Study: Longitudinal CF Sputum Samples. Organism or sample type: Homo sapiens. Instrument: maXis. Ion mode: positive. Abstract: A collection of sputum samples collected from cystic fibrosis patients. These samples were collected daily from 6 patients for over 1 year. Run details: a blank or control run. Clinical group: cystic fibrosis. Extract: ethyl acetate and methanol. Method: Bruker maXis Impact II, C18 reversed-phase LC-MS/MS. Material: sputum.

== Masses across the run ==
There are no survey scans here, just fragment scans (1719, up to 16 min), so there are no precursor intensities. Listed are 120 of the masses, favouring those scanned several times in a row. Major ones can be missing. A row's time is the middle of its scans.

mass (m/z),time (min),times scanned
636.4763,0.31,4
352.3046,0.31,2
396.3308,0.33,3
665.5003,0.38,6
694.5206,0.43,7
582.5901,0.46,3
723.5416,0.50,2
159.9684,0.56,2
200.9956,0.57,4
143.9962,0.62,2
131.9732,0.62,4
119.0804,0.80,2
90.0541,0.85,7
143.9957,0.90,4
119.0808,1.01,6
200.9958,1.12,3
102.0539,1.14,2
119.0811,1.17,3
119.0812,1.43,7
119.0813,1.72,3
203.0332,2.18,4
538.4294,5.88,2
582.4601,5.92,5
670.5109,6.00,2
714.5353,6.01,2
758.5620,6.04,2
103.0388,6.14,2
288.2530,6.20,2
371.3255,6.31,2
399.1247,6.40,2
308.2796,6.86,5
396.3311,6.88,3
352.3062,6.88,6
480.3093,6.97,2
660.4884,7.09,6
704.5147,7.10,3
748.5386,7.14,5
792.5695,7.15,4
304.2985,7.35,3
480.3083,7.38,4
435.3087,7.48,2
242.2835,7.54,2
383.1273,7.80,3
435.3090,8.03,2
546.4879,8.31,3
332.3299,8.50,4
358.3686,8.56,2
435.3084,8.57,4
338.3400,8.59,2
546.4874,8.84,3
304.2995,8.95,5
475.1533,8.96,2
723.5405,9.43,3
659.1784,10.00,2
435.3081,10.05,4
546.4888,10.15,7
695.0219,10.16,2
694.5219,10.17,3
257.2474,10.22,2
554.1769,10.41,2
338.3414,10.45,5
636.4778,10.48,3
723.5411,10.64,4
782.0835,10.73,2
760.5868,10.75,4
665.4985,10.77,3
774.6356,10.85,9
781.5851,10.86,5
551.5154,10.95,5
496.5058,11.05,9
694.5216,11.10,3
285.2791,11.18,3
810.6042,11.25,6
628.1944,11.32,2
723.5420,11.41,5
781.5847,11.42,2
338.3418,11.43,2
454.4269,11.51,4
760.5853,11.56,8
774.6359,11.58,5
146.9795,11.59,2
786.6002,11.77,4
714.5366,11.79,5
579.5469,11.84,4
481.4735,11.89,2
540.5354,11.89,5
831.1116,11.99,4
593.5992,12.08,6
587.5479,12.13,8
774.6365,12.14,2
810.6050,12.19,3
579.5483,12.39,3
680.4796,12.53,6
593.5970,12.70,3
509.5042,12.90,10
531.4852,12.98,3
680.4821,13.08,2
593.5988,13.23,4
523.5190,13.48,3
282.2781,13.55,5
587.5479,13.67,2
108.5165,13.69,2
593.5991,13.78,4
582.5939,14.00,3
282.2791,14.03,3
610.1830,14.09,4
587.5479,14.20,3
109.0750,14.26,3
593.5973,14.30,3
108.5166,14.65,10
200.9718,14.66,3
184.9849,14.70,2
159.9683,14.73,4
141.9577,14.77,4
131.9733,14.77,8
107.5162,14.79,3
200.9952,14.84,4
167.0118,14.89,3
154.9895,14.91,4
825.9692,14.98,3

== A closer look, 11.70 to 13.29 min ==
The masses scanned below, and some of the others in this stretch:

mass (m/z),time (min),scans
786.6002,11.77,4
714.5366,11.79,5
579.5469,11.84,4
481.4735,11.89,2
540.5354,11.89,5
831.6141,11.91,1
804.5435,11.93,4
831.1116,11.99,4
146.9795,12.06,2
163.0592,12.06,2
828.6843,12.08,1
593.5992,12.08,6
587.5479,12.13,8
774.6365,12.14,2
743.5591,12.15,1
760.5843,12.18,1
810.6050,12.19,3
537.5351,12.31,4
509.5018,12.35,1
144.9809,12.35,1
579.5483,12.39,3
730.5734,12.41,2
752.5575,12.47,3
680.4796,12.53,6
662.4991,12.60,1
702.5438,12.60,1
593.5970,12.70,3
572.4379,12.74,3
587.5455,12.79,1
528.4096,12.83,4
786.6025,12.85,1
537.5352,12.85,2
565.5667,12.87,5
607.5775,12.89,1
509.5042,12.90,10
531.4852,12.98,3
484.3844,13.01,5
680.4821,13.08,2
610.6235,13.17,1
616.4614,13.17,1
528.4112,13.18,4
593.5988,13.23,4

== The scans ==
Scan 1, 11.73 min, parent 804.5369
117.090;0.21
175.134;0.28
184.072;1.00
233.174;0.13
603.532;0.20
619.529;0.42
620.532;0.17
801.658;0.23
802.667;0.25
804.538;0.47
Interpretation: Probably PS 36:2;O, C42H78NO11P, as [M+H]+. Estimated probability 0.86.
Peak formulas, by exact mass: 117.090 C6H13O2+; 175.134 C9H19O3+; 184.072 C5H15NO4P+; 233.174 C12H25O4+; 603.532 C39H71O4+; 619.529 C39H71O5+ (loss of C3H8NO6P); 804.538 C42H79NO11P+ (precursor)

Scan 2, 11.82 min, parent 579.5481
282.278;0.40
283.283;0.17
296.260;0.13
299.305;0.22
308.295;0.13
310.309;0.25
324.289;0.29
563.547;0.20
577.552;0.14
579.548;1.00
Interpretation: Ion C36H71N2O3+, likely [M+H]+ of C36H70N2O3; structure open. Estimated probability 0.75.
Structure candidates for C36H70N2O3 [M+H]+, most likely first: CCCCCCCCCCCCCCCC(=O)NCCN(C(C)=O)C(=O)CCCCCCCCCCCCCCC (in silico), p=15%; none of these, p=85%
Peak formulas, by exact mass: 282.278 C18H36NO+; 296.260 C18H34NO2+; 299.305 C18H39N2O+; 308.295 C20H38NO+; 310.309 C20H40NO+; 324.289 C20H38NO2+; 579.548 C36H71N2O3+ (precursor)

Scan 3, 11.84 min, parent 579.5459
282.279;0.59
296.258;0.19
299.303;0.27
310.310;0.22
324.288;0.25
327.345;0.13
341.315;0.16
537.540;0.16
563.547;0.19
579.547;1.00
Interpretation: Ion C36H71N2O3+, likely [M+H]+ of C36H70N2O3; structure open. A better scan would help confirm this. Estimated probability 0.74.
Structure candidates for C36H70N2O3 [M+H]+, most likely first: CCCCCCCCCCCCCCCC(=O)NCCN(C(C)=O)C(=O)CCCCCCCCCCCCCCC (in silico), p=11%; none of these, p=89%
Peak formulas, by exact mass: 282.279 C18H36NO+; 296.258 C18H34NO2+; 299.303 C18H39N2O+; 310.310 C20H40NO+; 324.288 C20H38NO2+; 341.315 C20H41N2O2+; 579.547 C36H71N2O3+ (precursor)

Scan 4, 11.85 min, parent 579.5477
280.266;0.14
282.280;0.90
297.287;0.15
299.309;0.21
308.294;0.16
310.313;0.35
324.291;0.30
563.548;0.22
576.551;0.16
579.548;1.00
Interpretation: Ion C36H71N2O3+, likely [M+H]+ of C36H70N2O3; structure open. Estimated probability 0.74.
Structure candidates for C36H70N2O3 [M+H]+, most likely first: CCCCCCCCCCCCCCCC(=O)NCCN(C(C)=O)C(=O)CCCCCCCCCCCCCCC (in silico), p=15%; none of these, p=85%
Peak formulas, by exact mass: 282.280 C18H36NO+; 297.287 C18H37N2O+; 308.294 C20H38NO+; 310.313 C20H40NO+; 324.291 C20H38NO2+; 579.548 C36H71N2O3+ (precursor)

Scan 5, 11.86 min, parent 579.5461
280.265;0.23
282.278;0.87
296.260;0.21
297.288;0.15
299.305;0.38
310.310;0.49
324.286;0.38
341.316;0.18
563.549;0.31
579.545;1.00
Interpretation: Ion C36H71N2O3+, likely [M+H]+ of C36H70N2O3; structure open. Estimated probability 0.75.
Structure candidates for C36H70N2O3 [M+H]+, most likely first: CCCCCCCCCCCCCCCC(=O)NCCN(C(C)=O)C(=O)CCCCCCCCCCCCCCC (in silico), p=15%; none of these, p=85%
Peak formulas, by exact mass: 280.265 C18H34NO+; 282.278 C18H36NO+; 296.260 C18H34NO2+; 297.288 C18H37N2O+; 299.305 C18H39N2O+; 310.310 C20H40NO+; 324.286 C20H38NO2+; 341.316 C20H41N2O2+; 579.545 C36H71N2O3+ (precursor)

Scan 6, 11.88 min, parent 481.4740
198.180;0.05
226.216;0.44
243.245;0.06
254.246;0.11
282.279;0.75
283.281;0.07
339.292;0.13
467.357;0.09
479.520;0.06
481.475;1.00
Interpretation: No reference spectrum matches. Formula candidates: C30H61N2O2+, score 0.70. The first would be C30H60N2O2 as [M+H]+. If C30H61N2O2+: assigned ions: 282.279 C18H36NO+, 254.246 C16H32NO+, 226.216 C14H28NO+.

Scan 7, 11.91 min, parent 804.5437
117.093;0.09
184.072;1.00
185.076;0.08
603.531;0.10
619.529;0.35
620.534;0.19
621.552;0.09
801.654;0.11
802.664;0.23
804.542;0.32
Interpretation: Probably PS 36:2;O, C42H78NO11P, as [M+H]+. Estimated probability 0.87.
Peak formulas, by exact mass: 184.072 C5H15NO4P+; 603.531 C39H71O4+; 619.529 C39H71O5+ (loss of C3H8NO6P); 620.534 C35H75NO5P+ (loss of C7H4O6); 804.542 C42H79NO11P+ (precursor)

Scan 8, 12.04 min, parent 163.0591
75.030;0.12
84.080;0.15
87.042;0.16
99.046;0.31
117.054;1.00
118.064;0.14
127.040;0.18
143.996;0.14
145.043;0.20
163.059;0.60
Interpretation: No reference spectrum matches. No formula scored well. Neutral losses: CH2O2 to 117.054. Small ions: 117.054 C5H9O3+, 84.080 C5H10N+.

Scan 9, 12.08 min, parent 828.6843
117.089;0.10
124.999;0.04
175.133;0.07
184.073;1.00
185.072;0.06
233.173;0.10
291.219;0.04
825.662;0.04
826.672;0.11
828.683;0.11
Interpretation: [M+H]+ of PC O-40:2, C48H94NO7P (rule-based lipid annotation).
Peak formulas, by exact mass: 117.089 C6H13O2+; 124.999 C2H6O4P+; 175.133 C9H19O3+; 184.073 C5H15NO4P+; 233.173 C12H25O4+; 828.683 C48H95NO7P+ (precursor)

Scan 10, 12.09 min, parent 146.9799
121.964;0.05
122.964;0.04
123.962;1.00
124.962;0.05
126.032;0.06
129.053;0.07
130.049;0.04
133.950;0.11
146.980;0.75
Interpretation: Likely inorganic or metal-containing ion. Estimated probability 0.80.

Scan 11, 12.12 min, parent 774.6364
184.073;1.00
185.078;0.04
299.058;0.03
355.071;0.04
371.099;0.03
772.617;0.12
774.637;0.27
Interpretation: Level 3: PC O-36:1 | C44H88NO7P | [M+H]+. Sum composition; the individual chains are not resolved.
Peak formulas, by exact mass: 184.073 C5H15NO4P+; 774.637 C44H89NO7P+ (precursor)

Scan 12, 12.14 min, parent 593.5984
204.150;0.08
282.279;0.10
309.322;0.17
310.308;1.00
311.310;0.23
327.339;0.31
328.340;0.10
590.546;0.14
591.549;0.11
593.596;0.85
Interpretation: Ion formula probably C38H77N2O2+. This spectrum alone may not be enough to confirm it. Estimated probability 0.61.
Structure candidates for C38H76N2O2 [M+H]+, most likely first: CCCCCCCCCCCCCCCCCC(=O)NCCNC(=O)CCCCCCCCCCCCCCCCC, p=39%; none of these, p=61%
Peak formulas, by exact mass: 282.279 C18H36NO+; 310.308 C20H40NO+; 327.339 C20H43N2O+; 593.596 C38H77N2O2+ (precursor)

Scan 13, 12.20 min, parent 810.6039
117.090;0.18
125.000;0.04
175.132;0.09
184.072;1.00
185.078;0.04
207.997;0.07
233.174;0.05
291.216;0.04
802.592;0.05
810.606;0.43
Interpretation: Fragments are those of a phosphatidylcholine. Mass fits PC 38:4, C46H84NO8P, as [M+H]+.
Peak formulas, by exact mass: 117.090 C6H13O2+; 125.000 C2H6O4P+; 175.132 C9H19O3+; 184.072 C5H15NO4P+; 233.174 C12H25O4+; 810.606 C46H85NO8P+ (precursor)

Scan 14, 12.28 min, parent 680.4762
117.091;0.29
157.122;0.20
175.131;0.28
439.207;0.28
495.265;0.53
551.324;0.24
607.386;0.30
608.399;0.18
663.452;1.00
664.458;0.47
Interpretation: [M+NH4]+ of C42H63O4P, probably Tris(2,4-di-tert-butylphenyl)phosphate, CC(C)(C)c1ccc(OP(=O)(Oc2ccc(C(C)(C)C)cc2C(C)(C)C)Oc2ccc(C(C)(C)C)cc2C(C)(C)C)c(C(C)(C)C)c1. Estimated probability 0.80.
Structure candidates for C42H63O4P [M+NH4]+, most likely first: Tris(2,4-di-tert-butylphenyl)phosphate, CC(C)(C)c1ccc(OP(=O)(Oc2ccc(C(C)(C)C)cc2C(C)(C)C)Oc2ccc(C(C)(C)C)cc2C(C)(C)C)c(C(C)(C)C)c1, p=80%; none of these, p=20%
Peak formulas, by exact mass: 495.265 C30H40O4P+ (loss of C12H27N); 551.324 C34H48O4P+ (loss of C8H19N); 607.386 C38H56O4P+ (loss of C4H11N); 663.452 C42H64O4P+ (loss of NH3)

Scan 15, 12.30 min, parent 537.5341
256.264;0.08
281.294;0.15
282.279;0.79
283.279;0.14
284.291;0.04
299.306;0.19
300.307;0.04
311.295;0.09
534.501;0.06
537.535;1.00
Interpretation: Tentatively N-[2-(hexadecanoylamino)ethyl]hexadecanamide, CCCCCCCCCCCCCCCC(=O)NCCNC(=O)CCCCCCCCCCCCCCC or a related isomer (C34H68N2O2, [M+H]+). Estimated probability 0.50. Class: Fatty Acyls.
Structure candidates for C34H68N2O2 [M+H]+, most likely first: N-[2-(hexadecanoylamino)ethyl]hexadecanamide, CCCCCCCCCCCCCCCC(=O)NCCNC(=O)CCCCCCCCCCCCCCC, p=39%; none of these, p=61%
Peak formulas, by exact mass: 256.264 C16H34NO+; 281.294 C18H37N2+; 282.279 C18H36NO+; 299.306 C18H39N2O+; 311.295 C20H39O2+; 537.535 C34H69N2O2+ (precursor)

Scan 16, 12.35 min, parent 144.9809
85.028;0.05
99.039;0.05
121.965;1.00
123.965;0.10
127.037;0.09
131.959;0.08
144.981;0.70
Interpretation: Likely inorganic or metal-containing ion. Estimated probability 0.80.

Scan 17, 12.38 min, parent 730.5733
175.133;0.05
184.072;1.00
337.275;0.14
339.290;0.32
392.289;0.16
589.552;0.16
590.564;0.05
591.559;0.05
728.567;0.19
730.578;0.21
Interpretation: Ion formula C41H81NO7P+; adduct and structure open. Estimated probability 1.00. Class: Glycerophospholipids.
Peak formulas, by exact mass: 175.133 C9H19O3+; 184.072 C5H15NO4P+; 339.290 C21H39O3+; 392.289 C20H43NO4P+; 589.552 C39H73O3+ (loss of C2H8NO4P); 590.564 C35H77NO3P+ (loss of C6H4O4); 730.578 C41H81NO7P+ (precursor)

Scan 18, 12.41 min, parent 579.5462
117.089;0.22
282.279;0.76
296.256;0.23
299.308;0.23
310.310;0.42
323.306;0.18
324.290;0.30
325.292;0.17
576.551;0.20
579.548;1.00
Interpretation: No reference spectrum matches. Formula candidates: C36H71N2O3+, score 0.62. The first would be C36H70N2O3 as [M+H]+. If C36H71N2O3+: assigned product ions: 324.290 C20H38NO2+, 323.306 C20H39N2O+, 310.310 C20H40NO+, 299.308 C18H39N2O+, 296.256 C18H34NO2+, 282.279 C18H36NO+.

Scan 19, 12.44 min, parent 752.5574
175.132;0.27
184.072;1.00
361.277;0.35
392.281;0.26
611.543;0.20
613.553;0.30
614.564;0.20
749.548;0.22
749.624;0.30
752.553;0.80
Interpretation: Ion formula C41H80NNaO7P+; adduct and structure open. Estimated probability 0.98. Class: Glycerophospholipids. This ion alone may not settle the call.
Peak formulas, by exact mass: 175.132 C9H19O3+; 611.543 C36H77NaO3P+ (loss of C5H3NO4); 613.553 C39H74NaO3+ (loss of C2H6NO4P); 614.564 C37H77NO3P+ (loss of C4H3NaO4); 752.553 C41H80NNaO7P+ (precursor)

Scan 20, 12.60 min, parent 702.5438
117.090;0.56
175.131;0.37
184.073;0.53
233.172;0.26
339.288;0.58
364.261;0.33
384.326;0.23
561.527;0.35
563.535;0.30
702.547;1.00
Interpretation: Ion formula probably C39H77NO7P+. Estimated probability 0.57. Class: Glycerophospholipids.
Peak formulas, by exact mass: 117.090 C6H13O2+; 175.131 C9H19O3+; 184.073 C5H15NO4P+; 233.172 C12H25O4+; 339.288 C21H39O3+; 384.326 C26H42NO+; 561.527 C37H69O3+ (loss of C2H8NO4P); 702.547 C39H77NO7P+ (precursor)

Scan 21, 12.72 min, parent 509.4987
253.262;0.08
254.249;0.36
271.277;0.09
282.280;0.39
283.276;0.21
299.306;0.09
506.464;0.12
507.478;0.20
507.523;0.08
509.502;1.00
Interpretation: Ion C32H65N2O2+, likely [M+H]+ of C32H64N2O2; structure open. A better scan would help confirm this. Estimated probability 0.79.
Structure candidates for C32H64N2O2 [M+H]+, most likely first: N-[2-(tetradecanoylamino)ethyl]hexadecanamide, CCCCCCCCCCCCCCCC(=O)NCCNC(=O)CCCCCCCCCCCCC, p=41%; none of these, p=59%
Peak formulas, by exact mass: 253.262 C16H33N2+; 254.249 C16H32NO+; 282.280 C18H36NO+; 283.276 C17H35N2O+; 299.306 C18H39N2O+; 509.502 C32H65N2O2+ (precursor)

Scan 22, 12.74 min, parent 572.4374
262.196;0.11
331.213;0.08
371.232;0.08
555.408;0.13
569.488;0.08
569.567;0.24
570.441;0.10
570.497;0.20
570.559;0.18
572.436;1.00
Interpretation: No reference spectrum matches. No formula scored well. Neutral losses: NH3 to 555.408.

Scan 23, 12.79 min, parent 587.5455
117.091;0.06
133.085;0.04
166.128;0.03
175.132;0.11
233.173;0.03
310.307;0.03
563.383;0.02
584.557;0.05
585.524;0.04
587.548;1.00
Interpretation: Ion formula C36H72N2NaO2+; adduct and structure open. This ion alone may not settle the call.

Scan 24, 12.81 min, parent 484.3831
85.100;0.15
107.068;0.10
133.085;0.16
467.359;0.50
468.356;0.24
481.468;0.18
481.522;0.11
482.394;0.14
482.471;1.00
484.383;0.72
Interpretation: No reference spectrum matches. No formula scored well. Neutral losses: NH3 to 467.359. Small ions: 85.100 C6H13+.

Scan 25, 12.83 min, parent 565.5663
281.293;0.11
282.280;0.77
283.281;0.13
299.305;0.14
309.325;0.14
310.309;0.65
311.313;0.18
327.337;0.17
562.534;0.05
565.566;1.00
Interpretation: Ion C36H73N2O2+, likely [M+H]+ of C36H72N2O2; structure open. Estimated probability 0.99. Class: Fatty Acyls.
Structure candidates for C36H72N2O2 [M+H]+, most likely first: N-[2-(hexadecanoylamino)ethyl]octadecanamide, CCCCCCCCCCCCCCCCCC(=O)NCCNC(=O)CCCCCCCCCCCCCCC, p=54%; none of these, p=46%
Peak formulas, by exact mass: 281.293 C18H37N2+; 282.280 C18H36NO+; 299.305 C18H39N2O+; 309.325 C20H41N2+; 310.309 C20H40NO+; 327.337 C20H43N2O+; 565.566 C36H73N2O2+ (precursor)

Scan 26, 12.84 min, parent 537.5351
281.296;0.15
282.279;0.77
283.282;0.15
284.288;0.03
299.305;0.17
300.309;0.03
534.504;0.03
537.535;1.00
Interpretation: Tentatively N-[2-(hexadecanoylamino)ethyl]hexadecanamide, CCCCCCCCCCCCCCCC(=O)NCCNC(=O)CCCCCCCCCCCCCCC or a related isomer (C34H68N2O2, [M+H]+). Estimated probability 0.51. Class: Fatty Acyls.
Structure candidates for C34H68N2O2 [M+H]+, most likely first: N-[2-(hexadecanoylamino)ethyl]hexadecanamide, CCCCCCCCCCCCCCCC(=O)NCCNC(=O)CCCCCCCCCCCCCCC, p=40%; none of these, p=60%
Peak formulas, by exact mass: 281.296 C18H37N2+; 282.279 C18H36NO+; 299.305 C18H39N2O+; 537.535 C34H69N2O2+ (precursor)

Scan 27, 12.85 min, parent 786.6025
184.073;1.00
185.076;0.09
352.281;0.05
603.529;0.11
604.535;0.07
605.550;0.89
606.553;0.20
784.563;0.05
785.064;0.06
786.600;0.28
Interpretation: Level 3: PC 36:2 | C44H84NO8P | [M+H]+.
Peak formulas, by exact mass: 184.073 C5H15NO4P+; 352.281 C21H38NO3+; 605.550 C39H73O4+ (loss of C5H12NO4P); 786.600 C44H85NO8P+ (precursor)

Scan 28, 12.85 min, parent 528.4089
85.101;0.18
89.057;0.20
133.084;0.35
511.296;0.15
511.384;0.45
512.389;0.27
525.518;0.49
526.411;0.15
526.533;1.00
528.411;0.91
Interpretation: Ion formula probably C26H58NO9+.

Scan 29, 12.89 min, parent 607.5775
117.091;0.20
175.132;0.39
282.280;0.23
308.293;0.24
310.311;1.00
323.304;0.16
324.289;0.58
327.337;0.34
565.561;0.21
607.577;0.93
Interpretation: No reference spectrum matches. Formula candidates: C38H75N2O3+, score 0.50.

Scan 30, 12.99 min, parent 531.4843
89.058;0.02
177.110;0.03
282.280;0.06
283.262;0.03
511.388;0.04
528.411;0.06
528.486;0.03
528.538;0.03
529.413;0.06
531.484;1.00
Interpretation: This mass peaks at the same time as that of scan 21, and the two masses fit one molecule, C32H64N2O2, as [M+H]+ there and [M+Na]+ here. The ion is then C32H64N2NaO2+.

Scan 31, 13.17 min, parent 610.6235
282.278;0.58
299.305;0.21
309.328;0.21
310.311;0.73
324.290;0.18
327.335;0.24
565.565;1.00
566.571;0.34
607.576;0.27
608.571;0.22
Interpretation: Ion formula C38H80N3O2+; adduct and structure open. This ion alone may not settle the call. Estimated probability 0.95.
Peak formulas, by exact mass: 282.278 C18H36NO+; 299.305 C18H39N2O+; 309.328 C20H41N2+; 310.311 C20H40NO+; 324.290 C20H38NO2+; 327.335 C20H43N2O+; 565.565 C36H73N2O2+ (loss of C2H7N)

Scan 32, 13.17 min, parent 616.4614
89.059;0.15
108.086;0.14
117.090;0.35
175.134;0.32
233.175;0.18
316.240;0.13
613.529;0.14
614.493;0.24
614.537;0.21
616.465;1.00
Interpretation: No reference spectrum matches. No formula scored well. Small ions: 89.059 C4H9O2+.

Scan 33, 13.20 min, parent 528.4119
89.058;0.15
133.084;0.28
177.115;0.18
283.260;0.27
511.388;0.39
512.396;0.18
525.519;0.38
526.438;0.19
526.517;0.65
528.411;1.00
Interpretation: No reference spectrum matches. No formula scored well. Neutral losses: NH3 to 511.388.

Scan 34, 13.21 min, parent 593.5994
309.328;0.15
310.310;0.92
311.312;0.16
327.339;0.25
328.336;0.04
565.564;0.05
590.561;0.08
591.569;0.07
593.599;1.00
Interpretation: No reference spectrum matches. Formula candidates: C38H77N2O2+, score 0.37.

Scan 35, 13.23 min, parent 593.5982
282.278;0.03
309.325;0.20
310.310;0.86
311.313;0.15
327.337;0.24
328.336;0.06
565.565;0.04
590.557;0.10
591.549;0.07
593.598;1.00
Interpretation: Tentatively CCCCCCCCCCCCCCCCCC(=O)NCCNC(=O)CCCCCCCCCCCCCCCCC or a related isomer (C38H76N2O2, [M+H]+). Estimated probability 0.52. Class: Fatty Acyls.
Structure candidates for C38H76N2O2 [M+H]+, most likely first: CCCCCCCCCCCCCCCCCC(=O)NCCNC(=O)CCCCCCCCCCCCCCCCC, p=43%; none of these, p=57%
Peak formulas, by exact mass: 309.325 C20H41N2+; 310.310 C20H40NO+; 327.337 C20H43N2O+; 565.565 C36H73N2O2+ (loss of C2H4); 593.598 C38H77N2O2+ (precursor)

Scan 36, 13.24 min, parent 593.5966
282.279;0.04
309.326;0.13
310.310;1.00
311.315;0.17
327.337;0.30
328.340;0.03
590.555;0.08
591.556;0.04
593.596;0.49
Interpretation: Tentatively CCCCCCCCCCCCCCCCCC(=O)NCCNC(=O)CCCCCCCCCCCCCCCCC or a related isomer (C38H76N2O2, [M+H]+). Estimated probability 0.52. Class: Fatty Acyls.
Structure candidates for C38H76N2O2 [M+H]+, most likely first: CCCCCCCCCCCCCCCCCC(=O)NCCNC(=O)CCCCCCCCCCCCCCCCC, p=43%; none of these, p=57%
Peak formulas, by exact mass: 282.279 C18H36NO+; 309.326 C20H41N2+; 310.310 C20H40NO+; 327.337 C20H43N2O+; 593.596 C38H77N2O2+ (precursor)

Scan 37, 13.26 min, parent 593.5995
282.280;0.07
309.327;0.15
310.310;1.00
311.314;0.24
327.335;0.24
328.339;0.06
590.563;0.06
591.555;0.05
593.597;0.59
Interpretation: Tentatively CCCCCCCCCCCCCCCCCC(=O)NCCNC(=O)CCCCCCCCCCCCCCCCC or a related isomer (C38H76N2O2, [M+H]+). Estimated probability 0.52. Class: Fatty Acyls.
Structure candidates for C38H76N2O2 [M+H]+, most likely first: CCCCCCCCCCCCCCCCCC(=O)NCCNC(=O)CCCCCCCCCCCCCCCCC, p=43%; none of these, p=57%
Peak formulas, by exact mass: 282.280 C18H36NO+; 309.327 C20H41N2+; 310.310 C20H40NO+; 327.335 C20H43N2O+; 593.597 C38H77N2O2+ (precursor)

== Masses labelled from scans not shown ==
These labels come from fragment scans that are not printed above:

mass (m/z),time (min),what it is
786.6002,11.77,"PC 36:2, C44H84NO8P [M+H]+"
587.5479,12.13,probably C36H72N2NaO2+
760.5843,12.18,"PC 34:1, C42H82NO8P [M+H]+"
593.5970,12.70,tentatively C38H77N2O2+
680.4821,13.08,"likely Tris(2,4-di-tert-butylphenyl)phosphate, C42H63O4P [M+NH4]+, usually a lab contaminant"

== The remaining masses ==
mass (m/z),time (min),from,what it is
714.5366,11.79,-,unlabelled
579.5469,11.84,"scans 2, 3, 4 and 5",probably C36H70N2O3 [M+H]+
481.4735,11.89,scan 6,unlabelled
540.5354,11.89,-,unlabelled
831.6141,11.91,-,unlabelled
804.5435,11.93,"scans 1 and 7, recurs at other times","likely PS 36:2;O, C42H78NO11P [M+H]+ (perhaps background, or a peak's tail)"
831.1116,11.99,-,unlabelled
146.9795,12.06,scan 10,probably an inorganic or metal-containing ion
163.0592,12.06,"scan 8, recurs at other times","unlabelled (perhaps background, or a peak's tail)"
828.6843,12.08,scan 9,"PC O-40:2, C48H94NO7P [M+H]+"
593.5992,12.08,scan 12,tentatively C38H77N2O2+
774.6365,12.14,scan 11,"PC O-36:1, C44H88NO7P [M+H]+"
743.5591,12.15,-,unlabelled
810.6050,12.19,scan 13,"PC 38:4, C46H84NO8P [M+H]+"
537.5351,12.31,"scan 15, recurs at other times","tentatively N-[2-(hexadecanoylamino)ethyl]hexadecanamide or an isomer, C34H68N2O2 [M+H]+, usually a lab contaminant (perhaps background, or a peak's tail)"
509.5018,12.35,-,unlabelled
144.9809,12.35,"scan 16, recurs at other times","probably an inorganic or metal-containing ion (perhaps background, or a peak's tail)"
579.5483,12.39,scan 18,unlabelled
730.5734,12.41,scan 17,C41H81NO7P+
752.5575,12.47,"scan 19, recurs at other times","probably C41H80NNaO7P+ (perhaps background, or a peak's tail)"
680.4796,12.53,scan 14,"likely Tris(2,4-di-tert-butylphenyl)phosphate, C42H63O4P [M+NH4]+, usually a lab contaminant"
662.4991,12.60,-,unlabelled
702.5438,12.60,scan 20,tentatively C39H77NO7P+
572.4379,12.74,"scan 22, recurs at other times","unlabelled (perhaps background, or a peak's tail)"
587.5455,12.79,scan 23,probably C36H72N2NaO2+
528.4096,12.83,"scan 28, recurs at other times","tentatively C26H58NO9+ (perhaps background, or a peak's tail)"
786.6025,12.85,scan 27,"PC 36:2, C44H84NO8P [M+H]+"
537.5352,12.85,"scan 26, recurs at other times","tentatively N-[2-(hexadecanoylamino)ethyl]hexadecanamide or an isomer, C34H68N2O2 [M+H]+, usually a lab contaminant (perhaps background, or a peak's tail)"
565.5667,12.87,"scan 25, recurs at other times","probably C36H72N2O2 [M+H]+ (perhaps background, or a peak's tail)"
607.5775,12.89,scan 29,unlabelled
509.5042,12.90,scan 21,probably C32H64N2O2 [M+H]+
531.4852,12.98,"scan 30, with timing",probably [M+Na]+ of the molecule that gives 509.5042 (C32H64N2O2)
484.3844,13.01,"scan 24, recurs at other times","unlabelled (perhaps background, or a peak's tail)"
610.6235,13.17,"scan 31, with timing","probably [M+NH4]+ of the molecule that gives 593.5988 (C38H76N2O2), usually a lab contaminant"
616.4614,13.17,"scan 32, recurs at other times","unlabelled (perhaps background, or a peak's tail)"
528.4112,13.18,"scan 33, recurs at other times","unlabelled (perhaps background, or a peak's tail)"
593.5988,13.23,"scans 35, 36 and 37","tentatively CCCCCCCCCCCCCCCCCC(=O)NCCNC(=O)CCCCCCCCCCCCCCCCC or an isomer, C38H76N2O2 [M+H]+, usually a lab contaminant"

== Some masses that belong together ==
- At 12.90 min, 2 masses probably come from one molecule, C32H64N2O2: 509.5042 [M+H]+ and 531.4852 [M+Na]+.
- At 13.23 min, 2 masses probably come from one molecule, tentatively CCCCCCCCCCCCCCCCCC(=O)NCCNC(=O)CCCCCCCCCCCCCCCCC or an isomer (C38H76N2O2), usually a lab contaminant: 593.5988 [M+H]+ and 610.6235 [M+NH4]+.